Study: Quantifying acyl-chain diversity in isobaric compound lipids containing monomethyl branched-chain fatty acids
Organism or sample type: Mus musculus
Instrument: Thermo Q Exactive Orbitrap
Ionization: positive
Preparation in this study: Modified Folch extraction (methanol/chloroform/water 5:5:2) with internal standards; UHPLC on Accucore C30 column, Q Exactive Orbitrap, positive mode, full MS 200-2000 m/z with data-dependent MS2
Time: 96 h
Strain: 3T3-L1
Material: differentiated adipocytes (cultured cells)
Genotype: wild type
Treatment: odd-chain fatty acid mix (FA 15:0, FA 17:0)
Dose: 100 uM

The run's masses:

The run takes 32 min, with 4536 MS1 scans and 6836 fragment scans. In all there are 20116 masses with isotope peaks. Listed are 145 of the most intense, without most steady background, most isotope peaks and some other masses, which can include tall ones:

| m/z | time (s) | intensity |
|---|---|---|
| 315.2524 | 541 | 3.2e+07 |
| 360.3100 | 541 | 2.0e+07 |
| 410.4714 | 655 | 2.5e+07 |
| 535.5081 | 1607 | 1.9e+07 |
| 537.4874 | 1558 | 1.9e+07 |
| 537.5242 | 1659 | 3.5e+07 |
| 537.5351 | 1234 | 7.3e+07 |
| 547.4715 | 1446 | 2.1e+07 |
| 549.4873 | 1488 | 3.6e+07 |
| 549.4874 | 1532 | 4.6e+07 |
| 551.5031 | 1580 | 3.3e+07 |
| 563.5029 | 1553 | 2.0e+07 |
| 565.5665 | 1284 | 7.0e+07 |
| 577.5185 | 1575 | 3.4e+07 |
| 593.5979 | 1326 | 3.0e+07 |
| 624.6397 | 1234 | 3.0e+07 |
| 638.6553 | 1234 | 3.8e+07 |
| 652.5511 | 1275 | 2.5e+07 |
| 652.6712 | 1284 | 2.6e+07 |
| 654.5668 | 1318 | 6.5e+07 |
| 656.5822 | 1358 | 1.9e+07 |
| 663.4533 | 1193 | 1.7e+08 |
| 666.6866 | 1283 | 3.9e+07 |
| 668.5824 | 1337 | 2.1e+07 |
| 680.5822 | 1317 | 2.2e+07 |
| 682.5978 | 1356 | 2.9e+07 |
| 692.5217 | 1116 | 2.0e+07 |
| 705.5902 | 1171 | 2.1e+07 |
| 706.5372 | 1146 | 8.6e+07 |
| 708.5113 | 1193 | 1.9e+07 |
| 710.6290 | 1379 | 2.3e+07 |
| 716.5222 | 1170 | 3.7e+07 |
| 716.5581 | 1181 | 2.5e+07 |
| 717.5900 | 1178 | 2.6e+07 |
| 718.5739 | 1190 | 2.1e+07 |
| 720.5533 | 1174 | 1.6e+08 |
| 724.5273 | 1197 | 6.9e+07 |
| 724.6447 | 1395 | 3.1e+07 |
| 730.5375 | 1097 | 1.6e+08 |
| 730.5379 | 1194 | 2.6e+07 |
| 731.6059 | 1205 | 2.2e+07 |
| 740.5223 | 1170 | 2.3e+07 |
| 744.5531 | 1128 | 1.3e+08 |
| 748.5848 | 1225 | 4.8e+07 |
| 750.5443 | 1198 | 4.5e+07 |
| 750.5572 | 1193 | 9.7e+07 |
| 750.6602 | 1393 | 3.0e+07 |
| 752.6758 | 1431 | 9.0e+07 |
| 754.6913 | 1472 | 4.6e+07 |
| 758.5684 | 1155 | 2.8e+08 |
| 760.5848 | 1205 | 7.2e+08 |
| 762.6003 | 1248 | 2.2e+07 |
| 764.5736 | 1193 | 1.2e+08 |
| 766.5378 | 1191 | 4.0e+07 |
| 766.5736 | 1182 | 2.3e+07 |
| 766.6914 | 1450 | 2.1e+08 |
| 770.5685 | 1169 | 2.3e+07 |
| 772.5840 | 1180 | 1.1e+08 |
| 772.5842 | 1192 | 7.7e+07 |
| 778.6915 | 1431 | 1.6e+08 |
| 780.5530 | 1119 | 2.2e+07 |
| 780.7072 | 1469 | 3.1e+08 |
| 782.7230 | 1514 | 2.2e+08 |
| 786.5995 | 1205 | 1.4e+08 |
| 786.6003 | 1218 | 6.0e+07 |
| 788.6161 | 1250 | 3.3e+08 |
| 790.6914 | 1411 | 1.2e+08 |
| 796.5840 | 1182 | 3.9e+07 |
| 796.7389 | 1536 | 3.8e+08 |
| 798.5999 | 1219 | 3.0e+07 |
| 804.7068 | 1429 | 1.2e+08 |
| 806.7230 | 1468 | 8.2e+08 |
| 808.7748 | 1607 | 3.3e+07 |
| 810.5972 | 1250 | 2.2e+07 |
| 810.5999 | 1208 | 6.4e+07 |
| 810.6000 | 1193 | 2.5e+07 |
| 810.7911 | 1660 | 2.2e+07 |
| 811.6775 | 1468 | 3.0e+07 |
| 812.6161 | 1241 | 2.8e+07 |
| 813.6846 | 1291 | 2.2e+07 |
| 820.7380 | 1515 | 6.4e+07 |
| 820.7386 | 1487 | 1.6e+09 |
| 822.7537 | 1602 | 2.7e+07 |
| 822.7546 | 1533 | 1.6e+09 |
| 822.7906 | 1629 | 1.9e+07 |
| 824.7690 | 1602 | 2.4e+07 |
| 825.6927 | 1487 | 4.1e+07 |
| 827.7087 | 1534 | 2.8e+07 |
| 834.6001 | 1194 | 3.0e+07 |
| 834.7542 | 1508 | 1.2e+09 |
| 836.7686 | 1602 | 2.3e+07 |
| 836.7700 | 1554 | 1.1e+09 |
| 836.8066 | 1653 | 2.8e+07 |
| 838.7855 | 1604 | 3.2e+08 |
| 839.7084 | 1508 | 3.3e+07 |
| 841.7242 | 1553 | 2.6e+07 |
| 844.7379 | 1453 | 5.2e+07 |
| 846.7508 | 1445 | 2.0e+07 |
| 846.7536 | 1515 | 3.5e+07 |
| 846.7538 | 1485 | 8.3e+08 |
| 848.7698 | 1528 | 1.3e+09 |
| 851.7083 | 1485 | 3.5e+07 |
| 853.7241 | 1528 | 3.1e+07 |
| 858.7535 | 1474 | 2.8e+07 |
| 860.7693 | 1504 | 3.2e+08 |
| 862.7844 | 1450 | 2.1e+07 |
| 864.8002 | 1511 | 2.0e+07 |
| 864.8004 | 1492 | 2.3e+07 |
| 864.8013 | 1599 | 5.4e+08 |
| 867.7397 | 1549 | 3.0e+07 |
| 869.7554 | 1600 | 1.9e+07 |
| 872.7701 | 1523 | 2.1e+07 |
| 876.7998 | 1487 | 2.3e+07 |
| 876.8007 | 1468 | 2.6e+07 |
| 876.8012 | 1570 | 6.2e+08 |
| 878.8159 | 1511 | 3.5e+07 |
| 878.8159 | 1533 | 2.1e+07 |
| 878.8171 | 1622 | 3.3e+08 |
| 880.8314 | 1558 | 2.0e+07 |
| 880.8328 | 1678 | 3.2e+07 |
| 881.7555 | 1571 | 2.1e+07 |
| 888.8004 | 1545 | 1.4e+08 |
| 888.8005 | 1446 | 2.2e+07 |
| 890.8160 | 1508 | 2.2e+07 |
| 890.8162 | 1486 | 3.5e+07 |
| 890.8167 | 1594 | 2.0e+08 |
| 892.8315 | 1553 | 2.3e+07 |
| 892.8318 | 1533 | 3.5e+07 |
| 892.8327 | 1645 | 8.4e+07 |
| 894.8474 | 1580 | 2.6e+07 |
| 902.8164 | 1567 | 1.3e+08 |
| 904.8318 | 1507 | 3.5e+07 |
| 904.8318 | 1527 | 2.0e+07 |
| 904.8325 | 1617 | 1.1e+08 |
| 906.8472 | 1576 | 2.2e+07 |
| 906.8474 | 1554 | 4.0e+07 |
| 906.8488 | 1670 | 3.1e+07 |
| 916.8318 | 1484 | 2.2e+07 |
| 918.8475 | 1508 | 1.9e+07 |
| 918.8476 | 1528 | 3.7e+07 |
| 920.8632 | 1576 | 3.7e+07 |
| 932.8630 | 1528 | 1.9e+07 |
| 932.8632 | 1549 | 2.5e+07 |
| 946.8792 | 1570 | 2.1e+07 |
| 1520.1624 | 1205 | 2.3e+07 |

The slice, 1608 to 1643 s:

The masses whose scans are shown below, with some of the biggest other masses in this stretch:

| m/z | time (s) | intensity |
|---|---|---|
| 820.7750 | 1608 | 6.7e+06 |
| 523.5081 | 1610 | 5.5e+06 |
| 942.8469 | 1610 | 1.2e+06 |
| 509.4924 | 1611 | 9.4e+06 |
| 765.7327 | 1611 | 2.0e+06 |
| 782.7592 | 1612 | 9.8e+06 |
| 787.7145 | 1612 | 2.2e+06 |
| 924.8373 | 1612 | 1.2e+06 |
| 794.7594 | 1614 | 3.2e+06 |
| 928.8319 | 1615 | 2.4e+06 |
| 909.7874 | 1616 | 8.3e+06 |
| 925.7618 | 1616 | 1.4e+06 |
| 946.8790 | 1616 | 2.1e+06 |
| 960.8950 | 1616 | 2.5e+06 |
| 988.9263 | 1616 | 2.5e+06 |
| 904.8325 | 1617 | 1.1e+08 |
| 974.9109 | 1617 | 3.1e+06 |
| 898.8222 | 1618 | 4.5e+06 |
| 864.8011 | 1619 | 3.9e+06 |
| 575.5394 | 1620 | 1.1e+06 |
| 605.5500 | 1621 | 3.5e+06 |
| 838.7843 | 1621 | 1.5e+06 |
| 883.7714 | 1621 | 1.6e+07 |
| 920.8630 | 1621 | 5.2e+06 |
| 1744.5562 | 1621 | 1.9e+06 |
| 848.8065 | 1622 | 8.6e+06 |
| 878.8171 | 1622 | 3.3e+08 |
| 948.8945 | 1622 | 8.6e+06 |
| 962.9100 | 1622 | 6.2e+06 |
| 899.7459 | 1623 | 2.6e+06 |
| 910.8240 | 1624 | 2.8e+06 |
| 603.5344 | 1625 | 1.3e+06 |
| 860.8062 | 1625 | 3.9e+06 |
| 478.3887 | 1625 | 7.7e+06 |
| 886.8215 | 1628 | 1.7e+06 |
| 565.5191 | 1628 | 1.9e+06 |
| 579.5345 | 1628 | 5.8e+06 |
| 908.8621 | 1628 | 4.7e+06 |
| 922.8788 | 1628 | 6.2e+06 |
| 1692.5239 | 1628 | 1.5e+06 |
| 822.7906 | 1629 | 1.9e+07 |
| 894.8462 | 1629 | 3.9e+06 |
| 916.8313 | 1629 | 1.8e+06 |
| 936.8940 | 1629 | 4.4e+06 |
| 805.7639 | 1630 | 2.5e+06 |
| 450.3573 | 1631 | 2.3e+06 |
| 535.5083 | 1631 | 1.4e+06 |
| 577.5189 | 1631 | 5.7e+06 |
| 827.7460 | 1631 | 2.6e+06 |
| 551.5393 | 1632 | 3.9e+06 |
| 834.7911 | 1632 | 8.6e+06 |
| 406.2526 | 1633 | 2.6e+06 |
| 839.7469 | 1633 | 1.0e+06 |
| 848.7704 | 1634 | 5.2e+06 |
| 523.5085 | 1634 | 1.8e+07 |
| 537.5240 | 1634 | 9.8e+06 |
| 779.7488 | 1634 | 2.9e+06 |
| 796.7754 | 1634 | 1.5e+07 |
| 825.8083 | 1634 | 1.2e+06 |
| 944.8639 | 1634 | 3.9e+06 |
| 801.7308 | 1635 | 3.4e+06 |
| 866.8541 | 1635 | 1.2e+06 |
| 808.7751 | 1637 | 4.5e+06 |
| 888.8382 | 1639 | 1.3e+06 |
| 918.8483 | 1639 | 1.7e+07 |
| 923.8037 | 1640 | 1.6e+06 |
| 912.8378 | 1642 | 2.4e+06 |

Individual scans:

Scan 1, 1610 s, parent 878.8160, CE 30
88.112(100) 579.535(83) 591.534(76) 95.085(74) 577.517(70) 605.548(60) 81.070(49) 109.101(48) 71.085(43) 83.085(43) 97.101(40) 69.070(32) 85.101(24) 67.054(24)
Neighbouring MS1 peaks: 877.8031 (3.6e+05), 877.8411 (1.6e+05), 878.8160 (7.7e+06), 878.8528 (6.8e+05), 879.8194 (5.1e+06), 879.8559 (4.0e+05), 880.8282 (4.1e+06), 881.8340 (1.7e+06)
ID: Composition C55H108NO6+; not identified further. Likely class: Glycerolipids.
Annotated peaks:
- 605.548 = C39H73O4+
- 591.534 = C38H71O4+
- 579.535 = C37H71O4+
- 577.517 = C37H69O4+
- 109.101 = C8H13+
- 97.101 = C7H13+
- 95.085 = C7H11+
- 85.101 = C6H13+
- 83.085 = C6H11+
- 81.070 = C6H9+
- 71.085 = C5H11+
- 69.070 = C5H9+
- 67.054 = C5H7+

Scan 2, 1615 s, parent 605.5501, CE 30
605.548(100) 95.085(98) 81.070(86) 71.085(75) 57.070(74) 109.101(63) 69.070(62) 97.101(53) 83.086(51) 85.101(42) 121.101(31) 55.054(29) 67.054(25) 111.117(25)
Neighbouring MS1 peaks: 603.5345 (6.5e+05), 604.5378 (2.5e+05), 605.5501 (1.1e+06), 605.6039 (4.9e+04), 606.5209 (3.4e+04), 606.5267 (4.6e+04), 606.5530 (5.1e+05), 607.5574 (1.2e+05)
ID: Comes out with scan 1, which has this ion among its fragments, so it may be a piece formed before the scan. Without that clue: Composition C39H73O4+; not identified further. Likely class: Glycerolipids.
Annotated peaks:
- 605.548 = C39H73O4+ precursor
- 121.101 = C9H13+
- 111.117 = C8H15+
- 109.101 = C8H13+
- 97.101 = C7H13+
- 95.085 = C7H11+
- 85.101 = C6H13+
- 83.086 = C6H11+
- 81.070 = C6H9+
- 71.085 = C5H11+
- 69.070 = C5H9+
- 67.054 = C5H7+
- 57.070 = C4H9+
- 55.054 = C4H7+

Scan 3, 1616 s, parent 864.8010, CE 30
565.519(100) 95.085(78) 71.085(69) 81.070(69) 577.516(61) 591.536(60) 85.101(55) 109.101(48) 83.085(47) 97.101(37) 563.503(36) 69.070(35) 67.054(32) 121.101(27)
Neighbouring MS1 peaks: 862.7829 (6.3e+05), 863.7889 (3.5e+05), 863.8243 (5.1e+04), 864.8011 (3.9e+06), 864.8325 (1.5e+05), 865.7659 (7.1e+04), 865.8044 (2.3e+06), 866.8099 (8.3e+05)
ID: Composition C54H106NO6+; not identified further. Likely class: Glycerolipids.
Annotated peaks:
- 577.516 = C37H69O4+
- 565.519 = C36H69O4+
- 563.503 = C36H67O4+
- 121.101 = C9H13+
- 109.101 = C8H13+
- 97.101 = C7H13+
- 95.085 = C7H11+
- 85.101 = C6H13+
- 83.085 = C6H11+
- 81.070 = C6H9+
- 71.085 = C5H11+
- 69.070 = C5H9+
- 67.054 = C5H7+

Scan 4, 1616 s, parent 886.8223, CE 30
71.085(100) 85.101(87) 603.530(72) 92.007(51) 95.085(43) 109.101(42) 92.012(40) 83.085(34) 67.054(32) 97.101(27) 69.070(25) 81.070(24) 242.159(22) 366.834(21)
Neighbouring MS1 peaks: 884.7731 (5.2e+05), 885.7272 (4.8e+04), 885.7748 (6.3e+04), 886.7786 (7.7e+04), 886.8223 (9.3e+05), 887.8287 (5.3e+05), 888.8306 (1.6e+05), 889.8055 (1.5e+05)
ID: Composition C57H108NO5+; not identified further. Likely class: Glycerolipids.
Annotated peaks:
- 109.101 = C8H13+
- 97.101 = C7H13+
- 95.085 = C7H11+
- 85.101 = C6H13+
- 83.085 = C6H11+
- 81.070 = C6H9+
- 71.085 = C5H11+
- 69.070 = C5H9+
- 67.054 = C5H7+

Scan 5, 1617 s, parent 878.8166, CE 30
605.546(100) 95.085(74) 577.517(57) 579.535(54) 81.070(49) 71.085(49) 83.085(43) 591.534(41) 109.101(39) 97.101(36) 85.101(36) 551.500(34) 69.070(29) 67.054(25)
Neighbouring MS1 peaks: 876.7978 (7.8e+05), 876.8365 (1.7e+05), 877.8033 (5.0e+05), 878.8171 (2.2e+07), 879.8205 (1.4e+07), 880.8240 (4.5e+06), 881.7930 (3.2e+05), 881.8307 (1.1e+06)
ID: [M+NH4]+ of TG 52:1, C55H104O6 (rule-based lipid annotation).
Annotated peaks:
- 591.534 = C38H71O4+
- 579.535 = C37H71O4+
- 577.517 = C37H69O4+
- 109.101 = C8H13+
- 97.101 = C7H13+
- 95.085 = C7H11+
- 85.101 = C6H13+
- 83.085 = C6H11+
- 81.070 = C6H9+
- 71.085 = C5H11+
- 69.070 = C5H9+
- 67.054 = C5H7+

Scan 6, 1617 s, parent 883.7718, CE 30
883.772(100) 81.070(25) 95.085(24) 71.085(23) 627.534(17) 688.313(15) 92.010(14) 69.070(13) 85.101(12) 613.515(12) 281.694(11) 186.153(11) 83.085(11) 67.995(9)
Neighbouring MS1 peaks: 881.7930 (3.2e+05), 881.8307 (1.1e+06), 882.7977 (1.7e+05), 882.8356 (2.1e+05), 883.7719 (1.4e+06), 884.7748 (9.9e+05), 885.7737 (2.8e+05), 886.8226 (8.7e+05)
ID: Comes out with scan 5, and together they fit one molecule, C55H104O6, as [M+NH4]+ there and [M+Na]+ here. So this ion is probably C55H104NaO6+.
Annotated peaks:
- 883.772 = C55H104NaO6+ precursor
- 613.515 = C38H70NaO4+
- 95.085 = C7H11+
- 85.101 = C6H13+
- 83.085 = C6H11+
- 81.070 = C6H9+
- 71.085 = C5H11+
- 69.070 = C5H9+

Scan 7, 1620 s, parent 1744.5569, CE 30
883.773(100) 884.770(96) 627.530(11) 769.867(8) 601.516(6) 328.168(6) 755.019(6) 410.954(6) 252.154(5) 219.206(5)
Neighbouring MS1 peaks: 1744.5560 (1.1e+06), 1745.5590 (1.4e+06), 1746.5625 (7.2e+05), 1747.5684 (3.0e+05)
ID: Appears at about the same time as scan 5, and together they fit one molecule, C55H104O6, as [M+NH4]+ there and [2M+Na]+ here. So this ion is probably C110H208NaO12+.

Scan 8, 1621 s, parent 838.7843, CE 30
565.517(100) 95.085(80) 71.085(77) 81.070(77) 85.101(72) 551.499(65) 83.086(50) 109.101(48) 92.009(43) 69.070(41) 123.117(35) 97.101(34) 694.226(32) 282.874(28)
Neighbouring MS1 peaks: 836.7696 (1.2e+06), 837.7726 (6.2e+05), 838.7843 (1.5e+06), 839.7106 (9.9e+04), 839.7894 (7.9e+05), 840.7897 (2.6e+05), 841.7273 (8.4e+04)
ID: Level 3: TG 49:0 | C52H100O6 | [M+NH4]+.
Annotated peaks:
- 565.517 = C36H69O4+
- 123.117 = C9H15+
- 109.101 = C8H13+
- 97.101 = C7H13+
- 95.085 = C7H11+
- 85.101 = C6H13+
- 83.086 = C6H11+
- 81.070 = C6H9+
- 71.085 = C5H11+
- 69.070 = C5H9+

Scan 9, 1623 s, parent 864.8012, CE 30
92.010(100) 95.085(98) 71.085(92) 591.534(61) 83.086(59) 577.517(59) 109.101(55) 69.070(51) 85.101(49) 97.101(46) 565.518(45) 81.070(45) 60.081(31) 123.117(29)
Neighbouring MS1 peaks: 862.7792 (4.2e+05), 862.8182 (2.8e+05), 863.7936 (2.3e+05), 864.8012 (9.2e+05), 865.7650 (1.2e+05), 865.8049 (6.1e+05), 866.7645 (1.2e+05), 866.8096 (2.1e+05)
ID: Composition C54H106NO6+; not identified further. Likely class: Glycerolipids.
Annotated peaks:
- 591.534 = C38H71O4+
- 577.517 = C37H69O4+
- 565.518 = C36H69O4+
- 123.117 = C9H15+
- 109.101 = C8H13+
- 97.101 = C7H13+
- 95.085 = C7H11+
- 85.101 = C6H13+
- 83.086 = C6H11+
- 81.070 = C6H9+
- 71.085 = C5H11+
- 69.070 = C5H9+

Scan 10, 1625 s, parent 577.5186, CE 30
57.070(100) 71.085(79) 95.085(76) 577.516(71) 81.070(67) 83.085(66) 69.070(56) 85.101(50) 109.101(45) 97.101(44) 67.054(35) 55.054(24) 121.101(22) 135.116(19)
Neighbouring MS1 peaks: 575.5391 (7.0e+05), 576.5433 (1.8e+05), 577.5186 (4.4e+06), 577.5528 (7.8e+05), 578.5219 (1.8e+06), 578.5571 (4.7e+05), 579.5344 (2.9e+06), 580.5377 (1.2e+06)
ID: Composition C37H69O4+; not identified further. Likely class: Glycerolipids.
Annotated peaks:
- 577.516 = C37H69O4+ precursor
- 135.116 = C10H15+
- 121.101 = C9H13+
- 109.101 = C8H13+
- 97.101 = C7H13+
- 95.085 = C7H11+
- 85.101 = C6H13+
- 83.085 = C6H11+
- 81.070 = C6H9+
- 71.085 = C5H11+
- 69.070 = C5H9+
- 67.054 = C5H7+
- 57.070 = C4H9+
- 55.054 = C4H7+

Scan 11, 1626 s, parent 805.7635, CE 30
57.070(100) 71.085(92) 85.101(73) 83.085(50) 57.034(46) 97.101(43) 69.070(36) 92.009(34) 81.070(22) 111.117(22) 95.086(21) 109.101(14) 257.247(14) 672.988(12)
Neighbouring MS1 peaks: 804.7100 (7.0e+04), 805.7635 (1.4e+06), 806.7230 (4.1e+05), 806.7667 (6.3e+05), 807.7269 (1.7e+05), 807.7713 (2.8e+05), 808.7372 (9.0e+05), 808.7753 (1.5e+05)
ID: By mass alone: 111.117 C8H15+, 109.101 C8H13+, 97.101 C7H13+, 95.086 C7H11+, 85.101 C6H13+, 83.085 C6H11+, 81.070 C6H9+, 71.085 C5H11+, 69.070 C5H9+, 57.070 C4H9+, 57.034 C3H5O+. No confident formula. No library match.

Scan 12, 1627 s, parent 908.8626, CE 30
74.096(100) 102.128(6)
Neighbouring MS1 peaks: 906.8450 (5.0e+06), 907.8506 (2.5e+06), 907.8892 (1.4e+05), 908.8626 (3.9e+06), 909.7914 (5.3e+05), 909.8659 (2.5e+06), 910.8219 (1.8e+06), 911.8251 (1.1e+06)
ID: Composition C57H114NO6+; not identified further. Likely class: Glycerolipids.

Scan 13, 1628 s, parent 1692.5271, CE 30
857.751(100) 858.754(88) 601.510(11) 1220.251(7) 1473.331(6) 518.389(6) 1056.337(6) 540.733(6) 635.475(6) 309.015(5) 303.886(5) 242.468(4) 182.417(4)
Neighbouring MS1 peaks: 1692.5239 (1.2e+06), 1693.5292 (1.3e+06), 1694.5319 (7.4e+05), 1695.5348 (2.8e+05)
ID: Ion formula probably C106H204NaO12+. This ion alone may not settle the call. Some main peaks are unassigned, so the spectrum may be mixed.

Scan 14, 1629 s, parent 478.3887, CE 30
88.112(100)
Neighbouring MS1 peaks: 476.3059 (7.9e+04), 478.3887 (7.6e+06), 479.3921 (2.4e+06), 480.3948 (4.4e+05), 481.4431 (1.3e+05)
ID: Ion formula probably C29H52NO4+. This scan alone may not settle the call.
Annotated peaks:
- 88.112 = C5H14N+

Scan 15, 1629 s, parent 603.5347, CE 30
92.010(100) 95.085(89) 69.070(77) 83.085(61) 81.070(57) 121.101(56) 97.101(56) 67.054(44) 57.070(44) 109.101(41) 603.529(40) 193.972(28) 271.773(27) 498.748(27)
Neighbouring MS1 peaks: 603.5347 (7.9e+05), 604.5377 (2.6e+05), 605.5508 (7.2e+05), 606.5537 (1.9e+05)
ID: Ion formula probably C39H71O4+.
Annotated peaks:
- 603.529 = C39H71O4+ precursor
- 121.101 = C9H13+
- 109.101 = C8H13+
- 97.101 = C7H13+
- 95.085 = C7H11+
- 83.085 = C6H11+
- 81.070 = C6H9+
- 69.070 = C5H9+
- 67.054 = C5H7+
- 57.070 = C4H9+

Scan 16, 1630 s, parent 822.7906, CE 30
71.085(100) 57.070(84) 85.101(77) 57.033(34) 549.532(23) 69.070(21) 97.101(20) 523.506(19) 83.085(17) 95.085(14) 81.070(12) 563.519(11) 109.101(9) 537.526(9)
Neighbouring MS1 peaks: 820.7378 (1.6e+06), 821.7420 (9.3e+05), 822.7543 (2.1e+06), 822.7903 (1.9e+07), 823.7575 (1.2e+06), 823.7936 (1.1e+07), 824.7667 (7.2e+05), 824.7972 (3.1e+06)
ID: Ion formula probably C52H104NO5+.
Annotated peaks:
- 523.506 = C34H67O3+
- 109.101 = C8H13+
- 97.101 = C7H13+
- 95.085 = C7H11+
- 85.101 = C6H13+
- 83.085 = C6H11+
- 81.070 = C6H9+
- 71.085 = C5H11+
- 69.070 = C5H9+
- 57.070 = C4H9+
- 57.033 = C3H5O+

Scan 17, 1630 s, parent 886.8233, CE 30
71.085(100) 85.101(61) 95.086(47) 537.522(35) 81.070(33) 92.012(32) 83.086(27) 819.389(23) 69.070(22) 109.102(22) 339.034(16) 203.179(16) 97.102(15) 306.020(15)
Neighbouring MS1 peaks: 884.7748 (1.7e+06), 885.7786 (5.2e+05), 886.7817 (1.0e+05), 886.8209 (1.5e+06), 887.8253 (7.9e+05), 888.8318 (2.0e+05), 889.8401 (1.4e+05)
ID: Composition C57H108NO5+; not identified further. Likely class: Glycerolipids.
Annotated peaks:
- 537.522 = C35H69O3+
- 203.179 = C15H23+
- 109.102 = C8H13+
- 97.102 = C7H13+
- 95.086 = C7H11+
- 85.101 = C6H13+
- 83.086 = C6H11+
- 81.070 = C6H9+
- 71.085 = C5H11+
- 69.070 = C5H9+

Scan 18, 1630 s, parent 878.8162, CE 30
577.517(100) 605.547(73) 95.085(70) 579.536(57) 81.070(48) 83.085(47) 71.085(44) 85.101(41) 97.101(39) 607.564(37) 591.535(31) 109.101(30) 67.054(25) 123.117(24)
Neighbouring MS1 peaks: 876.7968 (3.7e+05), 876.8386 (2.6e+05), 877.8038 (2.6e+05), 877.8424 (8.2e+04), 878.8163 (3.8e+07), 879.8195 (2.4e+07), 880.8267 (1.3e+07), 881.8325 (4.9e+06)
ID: Composition C55H108NO6+; not identified further. Likely class: Glycerolipids.
Annotated peaks:
- 607.564 = C39H75O4+
- 591.535 = C38H71O4+
- 577.517 = C37H69O4+
- 123.117 = C9H15+
- 109.101 = C8H13+
- 97.101 = C7H13+
- 95.085 = C7H11+
- 85.101 = C6H13+
- 83.085 = C6H11+
- 81.070 = C6H9+
- 71.085 = C5H11+
- 67.054 = C5H7+

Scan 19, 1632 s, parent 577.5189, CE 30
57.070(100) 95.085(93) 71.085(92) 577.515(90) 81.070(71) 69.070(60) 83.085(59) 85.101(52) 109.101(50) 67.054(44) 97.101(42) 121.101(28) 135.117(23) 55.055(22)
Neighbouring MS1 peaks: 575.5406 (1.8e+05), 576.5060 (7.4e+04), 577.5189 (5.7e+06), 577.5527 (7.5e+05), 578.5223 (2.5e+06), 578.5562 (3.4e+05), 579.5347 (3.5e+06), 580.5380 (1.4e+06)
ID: Composition C37H69O4+; not identified further. Likely class: Glycerolipids.
Annotated peaks:
- 577.515 = C37H69O4+ precursor
- 135.117 = C10H15+
- 121.101 = C9H13+
- 109.101 = C8H13+
- 97.101 = C7H13+
- 95.085 = C7H11+
- 85.101 = C6H13+
- 83.085 = C6H11+
- 81.070 = C6H9+
- 71.085 = C5H11+
- 69.070 = C5H9+
- 67.054 = C5H7+
- 57.070 = C4H9+
- 55.055 = C4H7+

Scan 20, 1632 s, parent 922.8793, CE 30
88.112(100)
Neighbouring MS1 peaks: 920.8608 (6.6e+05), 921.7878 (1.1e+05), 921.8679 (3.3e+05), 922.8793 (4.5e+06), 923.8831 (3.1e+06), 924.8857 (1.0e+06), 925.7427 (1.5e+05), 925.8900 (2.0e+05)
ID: Ion formula probably C58H116NO6+.

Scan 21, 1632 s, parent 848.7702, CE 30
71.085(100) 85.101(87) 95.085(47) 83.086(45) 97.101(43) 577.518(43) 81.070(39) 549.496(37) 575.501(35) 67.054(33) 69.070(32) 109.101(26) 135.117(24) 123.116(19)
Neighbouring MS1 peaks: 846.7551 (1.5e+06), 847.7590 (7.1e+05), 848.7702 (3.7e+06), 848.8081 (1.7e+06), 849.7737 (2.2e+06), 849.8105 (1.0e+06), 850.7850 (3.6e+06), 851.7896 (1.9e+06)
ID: Ion formula probably C53H102NO6+.
Annotated peaks:
- 577.518 = C37H69O4+
- 575.501 = C37H67O4+
- 135.117 = C10H15+
- 123.116 = C9H15+
- 109.101 = C8H13+
- 97.101 = C7H13+
- 95.085 = C7H11+
- 85.101 = C6H13+
- 83.086 = C6H11+
- 81.070 = C6H9+
- 71.085 = C5H11+
- 69.070 = C5H9+
- 67.054 = C5H7+

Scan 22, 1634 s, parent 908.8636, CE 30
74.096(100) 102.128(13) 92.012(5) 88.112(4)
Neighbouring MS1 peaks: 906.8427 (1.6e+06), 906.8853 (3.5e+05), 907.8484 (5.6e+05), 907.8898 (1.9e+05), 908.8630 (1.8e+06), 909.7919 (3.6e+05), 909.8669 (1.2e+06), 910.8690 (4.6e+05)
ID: Composition C57H114NO6+; not identified further. Likely class: Glycerolipids.

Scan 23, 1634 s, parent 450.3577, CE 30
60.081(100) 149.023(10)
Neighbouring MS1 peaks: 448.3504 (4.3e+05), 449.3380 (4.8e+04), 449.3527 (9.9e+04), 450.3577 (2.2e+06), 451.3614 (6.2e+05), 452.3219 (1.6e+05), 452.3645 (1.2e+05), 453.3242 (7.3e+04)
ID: Composition C27H48NO4+; not identified further.
Annotated peaks:
- 149.023 = C8H5O3+
- 60.081 = C3H10N+

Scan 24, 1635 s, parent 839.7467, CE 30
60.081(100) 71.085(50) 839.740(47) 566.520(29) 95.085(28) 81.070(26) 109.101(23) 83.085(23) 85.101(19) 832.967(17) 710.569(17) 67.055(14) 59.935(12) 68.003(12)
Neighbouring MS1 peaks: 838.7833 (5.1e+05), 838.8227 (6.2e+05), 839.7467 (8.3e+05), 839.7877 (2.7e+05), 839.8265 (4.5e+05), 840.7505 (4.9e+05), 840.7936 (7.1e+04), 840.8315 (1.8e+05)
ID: Composition C53H100NaO5+; not identified further. This ion alone may not settle the call.

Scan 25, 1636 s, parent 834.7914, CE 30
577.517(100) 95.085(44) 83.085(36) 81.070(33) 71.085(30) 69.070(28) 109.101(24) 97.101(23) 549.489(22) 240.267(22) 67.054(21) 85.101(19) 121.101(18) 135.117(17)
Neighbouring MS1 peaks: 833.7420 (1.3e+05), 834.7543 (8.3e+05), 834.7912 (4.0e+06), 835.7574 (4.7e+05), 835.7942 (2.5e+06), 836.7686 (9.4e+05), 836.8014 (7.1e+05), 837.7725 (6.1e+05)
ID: Composition C53H104NO5+; not identified further. Likely class: Glycerolipids.
Annotated peaks:
- 577.517 = C37H69O4+
- 240.267 = C16H34N+
- 135.117 = C10H15+
- 121.101 = C9H13+
- 109.101 = C8H13+
- 97.101 = C7H13+
- 95.085 = C7H11+
- 85.101 = C6H13+
- 83.085 = C6H11+
- 81.070 = C6H9+
- 71.085 = C5H11+
- 69.070 = C5H9+
- 67.054 = C5H7+

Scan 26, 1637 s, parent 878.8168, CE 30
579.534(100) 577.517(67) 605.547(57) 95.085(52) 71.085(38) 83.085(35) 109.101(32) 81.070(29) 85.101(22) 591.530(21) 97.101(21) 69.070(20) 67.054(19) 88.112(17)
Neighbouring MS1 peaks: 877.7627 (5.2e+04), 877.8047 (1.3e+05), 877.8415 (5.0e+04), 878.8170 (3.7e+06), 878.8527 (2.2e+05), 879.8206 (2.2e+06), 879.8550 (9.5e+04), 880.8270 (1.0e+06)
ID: Composition C55H108NO6+; not identified further. Likely class: Glycerolipids.
Annotated peaks:
- 605.547 = C39H73O4+
- 579.534 = C37H71O4+
- 577.517 = C37H69O4+
- 109.101 = C8H13+
- 97.101 = C7H13+
- 95.085 = C7H11+
- 85.101 = C6H13+
- 83.085 = C6H11+
- 81.070 = C6H9+
- 71.085 = C5H11+
- 69.070 = C5H9+
- 67.054 = C5H7+

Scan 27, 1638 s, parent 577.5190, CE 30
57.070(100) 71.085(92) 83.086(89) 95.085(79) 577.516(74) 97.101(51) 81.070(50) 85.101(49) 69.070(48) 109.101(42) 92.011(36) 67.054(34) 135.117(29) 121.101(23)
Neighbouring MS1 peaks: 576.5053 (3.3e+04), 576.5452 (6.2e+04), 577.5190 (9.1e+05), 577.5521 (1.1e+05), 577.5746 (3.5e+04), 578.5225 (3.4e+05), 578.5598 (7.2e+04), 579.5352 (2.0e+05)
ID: Composition C37H69O4+; not identified further. Likely class: Glycerolipids.
Annotated peaks:
- 577.516 = C37H69O4+ precursor
- 135.117 = C10H15+
- 121.101 = C9H13+
- 109.101 = C8H13+
- 97.101 = C7H13+
- 95.085 = C7H11+
- 85.101 = C6H13+
- 83.086 = C6H11+
- 81.070 = C6H9+
- 71.085 = C5H11+
- 69.070 = C5H9+
- 67.054 = C5H7+
- 57.070 = C4H9+

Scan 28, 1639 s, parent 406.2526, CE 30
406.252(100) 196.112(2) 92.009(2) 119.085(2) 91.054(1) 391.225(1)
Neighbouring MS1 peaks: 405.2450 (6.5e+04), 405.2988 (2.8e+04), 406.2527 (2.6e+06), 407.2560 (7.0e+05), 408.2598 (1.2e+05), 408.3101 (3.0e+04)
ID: Tentatively diAMS, CC(C)(c1ccccc1)c1ccc(Nc2ccc(C(C)(C)c3ccccc3)cc2)cc1 (C30H31N, [M+H]+). Likely class: Benzene and substituted derivatives.
Ranked candidates for C30H31N [M+H]+:
- diAMS, CC(C)(c1ccccc1)c1ccc(Nc2ccc(C(C)(C)c3ccccc3)cc2)cc1 (68%)
- none of these (32%)
Annotated peaks:
- 406.252 = C30H32N+ precursor
- 196.112 = C14H14N+
- 119.085 = C9H11+
- 91.054 = C7H7+

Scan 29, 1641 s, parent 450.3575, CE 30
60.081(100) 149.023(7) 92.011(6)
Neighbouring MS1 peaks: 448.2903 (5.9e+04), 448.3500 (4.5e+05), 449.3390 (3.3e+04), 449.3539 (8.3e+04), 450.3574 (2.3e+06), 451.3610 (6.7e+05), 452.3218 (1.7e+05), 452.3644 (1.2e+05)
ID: Ion formula probably C27H48NO4+.
Annotated peaks:
- 149.023 = C8H5O3+
- 60.081 = C3H10N+

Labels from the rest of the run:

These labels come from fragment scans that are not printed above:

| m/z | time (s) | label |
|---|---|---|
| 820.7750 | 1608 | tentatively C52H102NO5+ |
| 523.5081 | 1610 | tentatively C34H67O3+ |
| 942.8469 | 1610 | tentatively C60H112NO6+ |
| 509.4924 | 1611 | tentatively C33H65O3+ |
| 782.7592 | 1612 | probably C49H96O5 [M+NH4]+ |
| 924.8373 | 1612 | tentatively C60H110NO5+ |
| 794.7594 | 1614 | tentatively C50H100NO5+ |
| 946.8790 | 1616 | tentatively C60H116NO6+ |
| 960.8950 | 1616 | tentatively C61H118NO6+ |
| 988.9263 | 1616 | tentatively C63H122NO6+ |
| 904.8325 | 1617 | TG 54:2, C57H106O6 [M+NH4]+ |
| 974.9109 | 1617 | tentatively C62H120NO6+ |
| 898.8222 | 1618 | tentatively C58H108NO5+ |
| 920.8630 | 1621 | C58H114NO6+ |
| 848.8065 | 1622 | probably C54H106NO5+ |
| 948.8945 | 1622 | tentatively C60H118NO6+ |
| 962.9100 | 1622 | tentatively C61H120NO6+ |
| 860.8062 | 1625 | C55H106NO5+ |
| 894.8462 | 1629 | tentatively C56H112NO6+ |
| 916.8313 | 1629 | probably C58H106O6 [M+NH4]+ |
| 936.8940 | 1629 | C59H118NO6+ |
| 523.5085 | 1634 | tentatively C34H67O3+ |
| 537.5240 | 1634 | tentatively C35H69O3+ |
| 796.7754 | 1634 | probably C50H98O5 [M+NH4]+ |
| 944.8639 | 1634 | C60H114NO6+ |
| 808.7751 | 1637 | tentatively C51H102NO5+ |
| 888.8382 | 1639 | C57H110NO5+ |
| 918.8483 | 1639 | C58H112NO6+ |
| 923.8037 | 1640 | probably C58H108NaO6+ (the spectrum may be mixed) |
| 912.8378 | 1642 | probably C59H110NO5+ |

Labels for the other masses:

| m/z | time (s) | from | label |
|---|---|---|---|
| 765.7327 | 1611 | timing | probably [M+H]+ of the molecule that gives 782.7592 (C49H96O5) |
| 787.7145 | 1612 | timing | probably [M+Na]+ of the molecule that gives 782.7592 (C49H96O5) |
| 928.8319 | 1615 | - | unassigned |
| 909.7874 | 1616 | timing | probably [M+Na]+ of the molecule that gives 904.8325 (TG 54:2) |
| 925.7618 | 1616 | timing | probably [M+K]+ of the molecule that gives 904.8325 (TG 54:2) |
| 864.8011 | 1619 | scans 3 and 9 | C54H106NO6+ |
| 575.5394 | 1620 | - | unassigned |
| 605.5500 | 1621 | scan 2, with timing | C39H73O4+, probably an in-source fragment of the molecule that gives 878.8171 (TG 52:1) |
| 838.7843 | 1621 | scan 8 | TG 49:0, C52H100O6 [M+NH4]+ |
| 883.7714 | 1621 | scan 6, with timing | probably [M+Na]+ of the molecule that gives 878.8171 (TG 52:1) |
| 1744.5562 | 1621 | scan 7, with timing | probably [2M+Na]+ of the molecule that gives 878.8171 (TG 52:1) |
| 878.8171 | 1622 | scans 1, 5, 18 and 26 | TG 52:1, C55H104O6 [M+NH4]+ |
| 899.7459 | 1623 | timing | probably [M+K]+ of the molecule that gives 878.8171 (TG 52:1) |
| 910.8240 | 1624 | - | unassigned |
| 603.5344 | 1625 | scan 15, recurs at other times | tentatively C39H71O4+ (perhaps background, or a peak's tail) |
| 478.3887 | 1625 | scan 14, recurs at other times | tentatively C29H52NO4+ (perhaps background, or a peak's tail) |
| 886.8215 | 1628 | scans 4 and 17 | C57H108NO5+ |
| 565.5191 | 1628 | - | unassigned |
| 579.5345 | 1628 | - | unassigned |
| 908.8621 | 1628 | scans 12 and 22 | C57H114NO6+ |
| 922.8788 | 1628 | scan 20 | tentatively C58H116NO6+ |
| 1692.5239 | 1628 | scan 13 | tentatively C106H204NaO12+ (the spectrum may be mixed) |
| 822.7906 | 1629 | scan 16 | tentatively C52H104NO5+, which with 805.7639 and 827.7460 fits [M+NH4]+ of C52H100O5 |
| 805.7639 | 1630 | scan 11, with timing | probably [M+H]+ of the molecule that gives 822.7906 (tentatively C52H100O5) |
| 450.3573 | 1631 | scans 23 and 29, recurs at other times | C27H48NO4+ (perhaps background, or a peak's tail) |
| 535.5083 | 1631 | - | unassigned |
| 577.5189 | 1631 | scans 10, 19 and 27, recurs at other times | C37H69O4+ (perhaps background, or a peak's tail) |
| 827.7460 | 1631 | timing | probably [M+Na]+ of the molecule that gives 822.7906 (tentatively C52H100O5) |
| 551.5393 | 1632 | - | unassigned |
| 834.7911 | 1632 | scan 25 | C53H104NO5+ |
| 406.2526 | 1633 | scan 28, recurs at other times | tentatively diAMS, C30H31N [M+H]+, usually a lab contaminant (perhaps background, or a peak's tail) |
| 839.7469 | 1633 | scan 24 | probably C53H100NaO5+ |
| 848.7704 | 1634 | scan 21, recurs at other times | tentatively C53H102NO6+ (perhaps background, or a peak's tail) |
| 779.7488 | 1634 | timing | probably [M+H]+ of the molecule that gives 796.7754 (C50H98O5) |
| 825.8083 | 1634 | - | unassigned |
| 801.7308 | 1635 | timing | probably [M+Na]+ of the molecule that gives 796.7754 (C50H98O5) |
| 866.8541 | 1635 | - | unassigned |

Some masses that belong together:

- At 1612 s, 3 masses probably come from one molecule, C49H96O5: 782.7592 [M+NH4]+, 765.7327 [M+H]+ and 787.7145 [M+Na]+.
- At 1617 s, 3 masses probably come from one molecule, TG 54:2 (C57H106O6): 904.8325 [M+NH4]+, 909.7874 [M+Na]+ and 925.7618 [M+K]+.
- At 1622 s, 5 masses probably come from one molecule, TG 52:1 (C55H104O6): 878.8171 [M+NH4]+, 883.7714 [M+Na]+, 899.7459 [M+K]+, 1744.5562 [2M+Na]+ and 605.5500 fragment.
- At 1629 s, 3 masses probably come from one molecule, C52H100O5: 822.7906 [M+NH4]+, 805.7639 [M+H]+ and 827.7460 [M+Na]+.
- At 1634 s, 3 masses probably come from one molecule, C50H98O5: 796.7754 [M+NH4]+, 779.7488 [M+H]+ and 801.7308 [M+Na]+.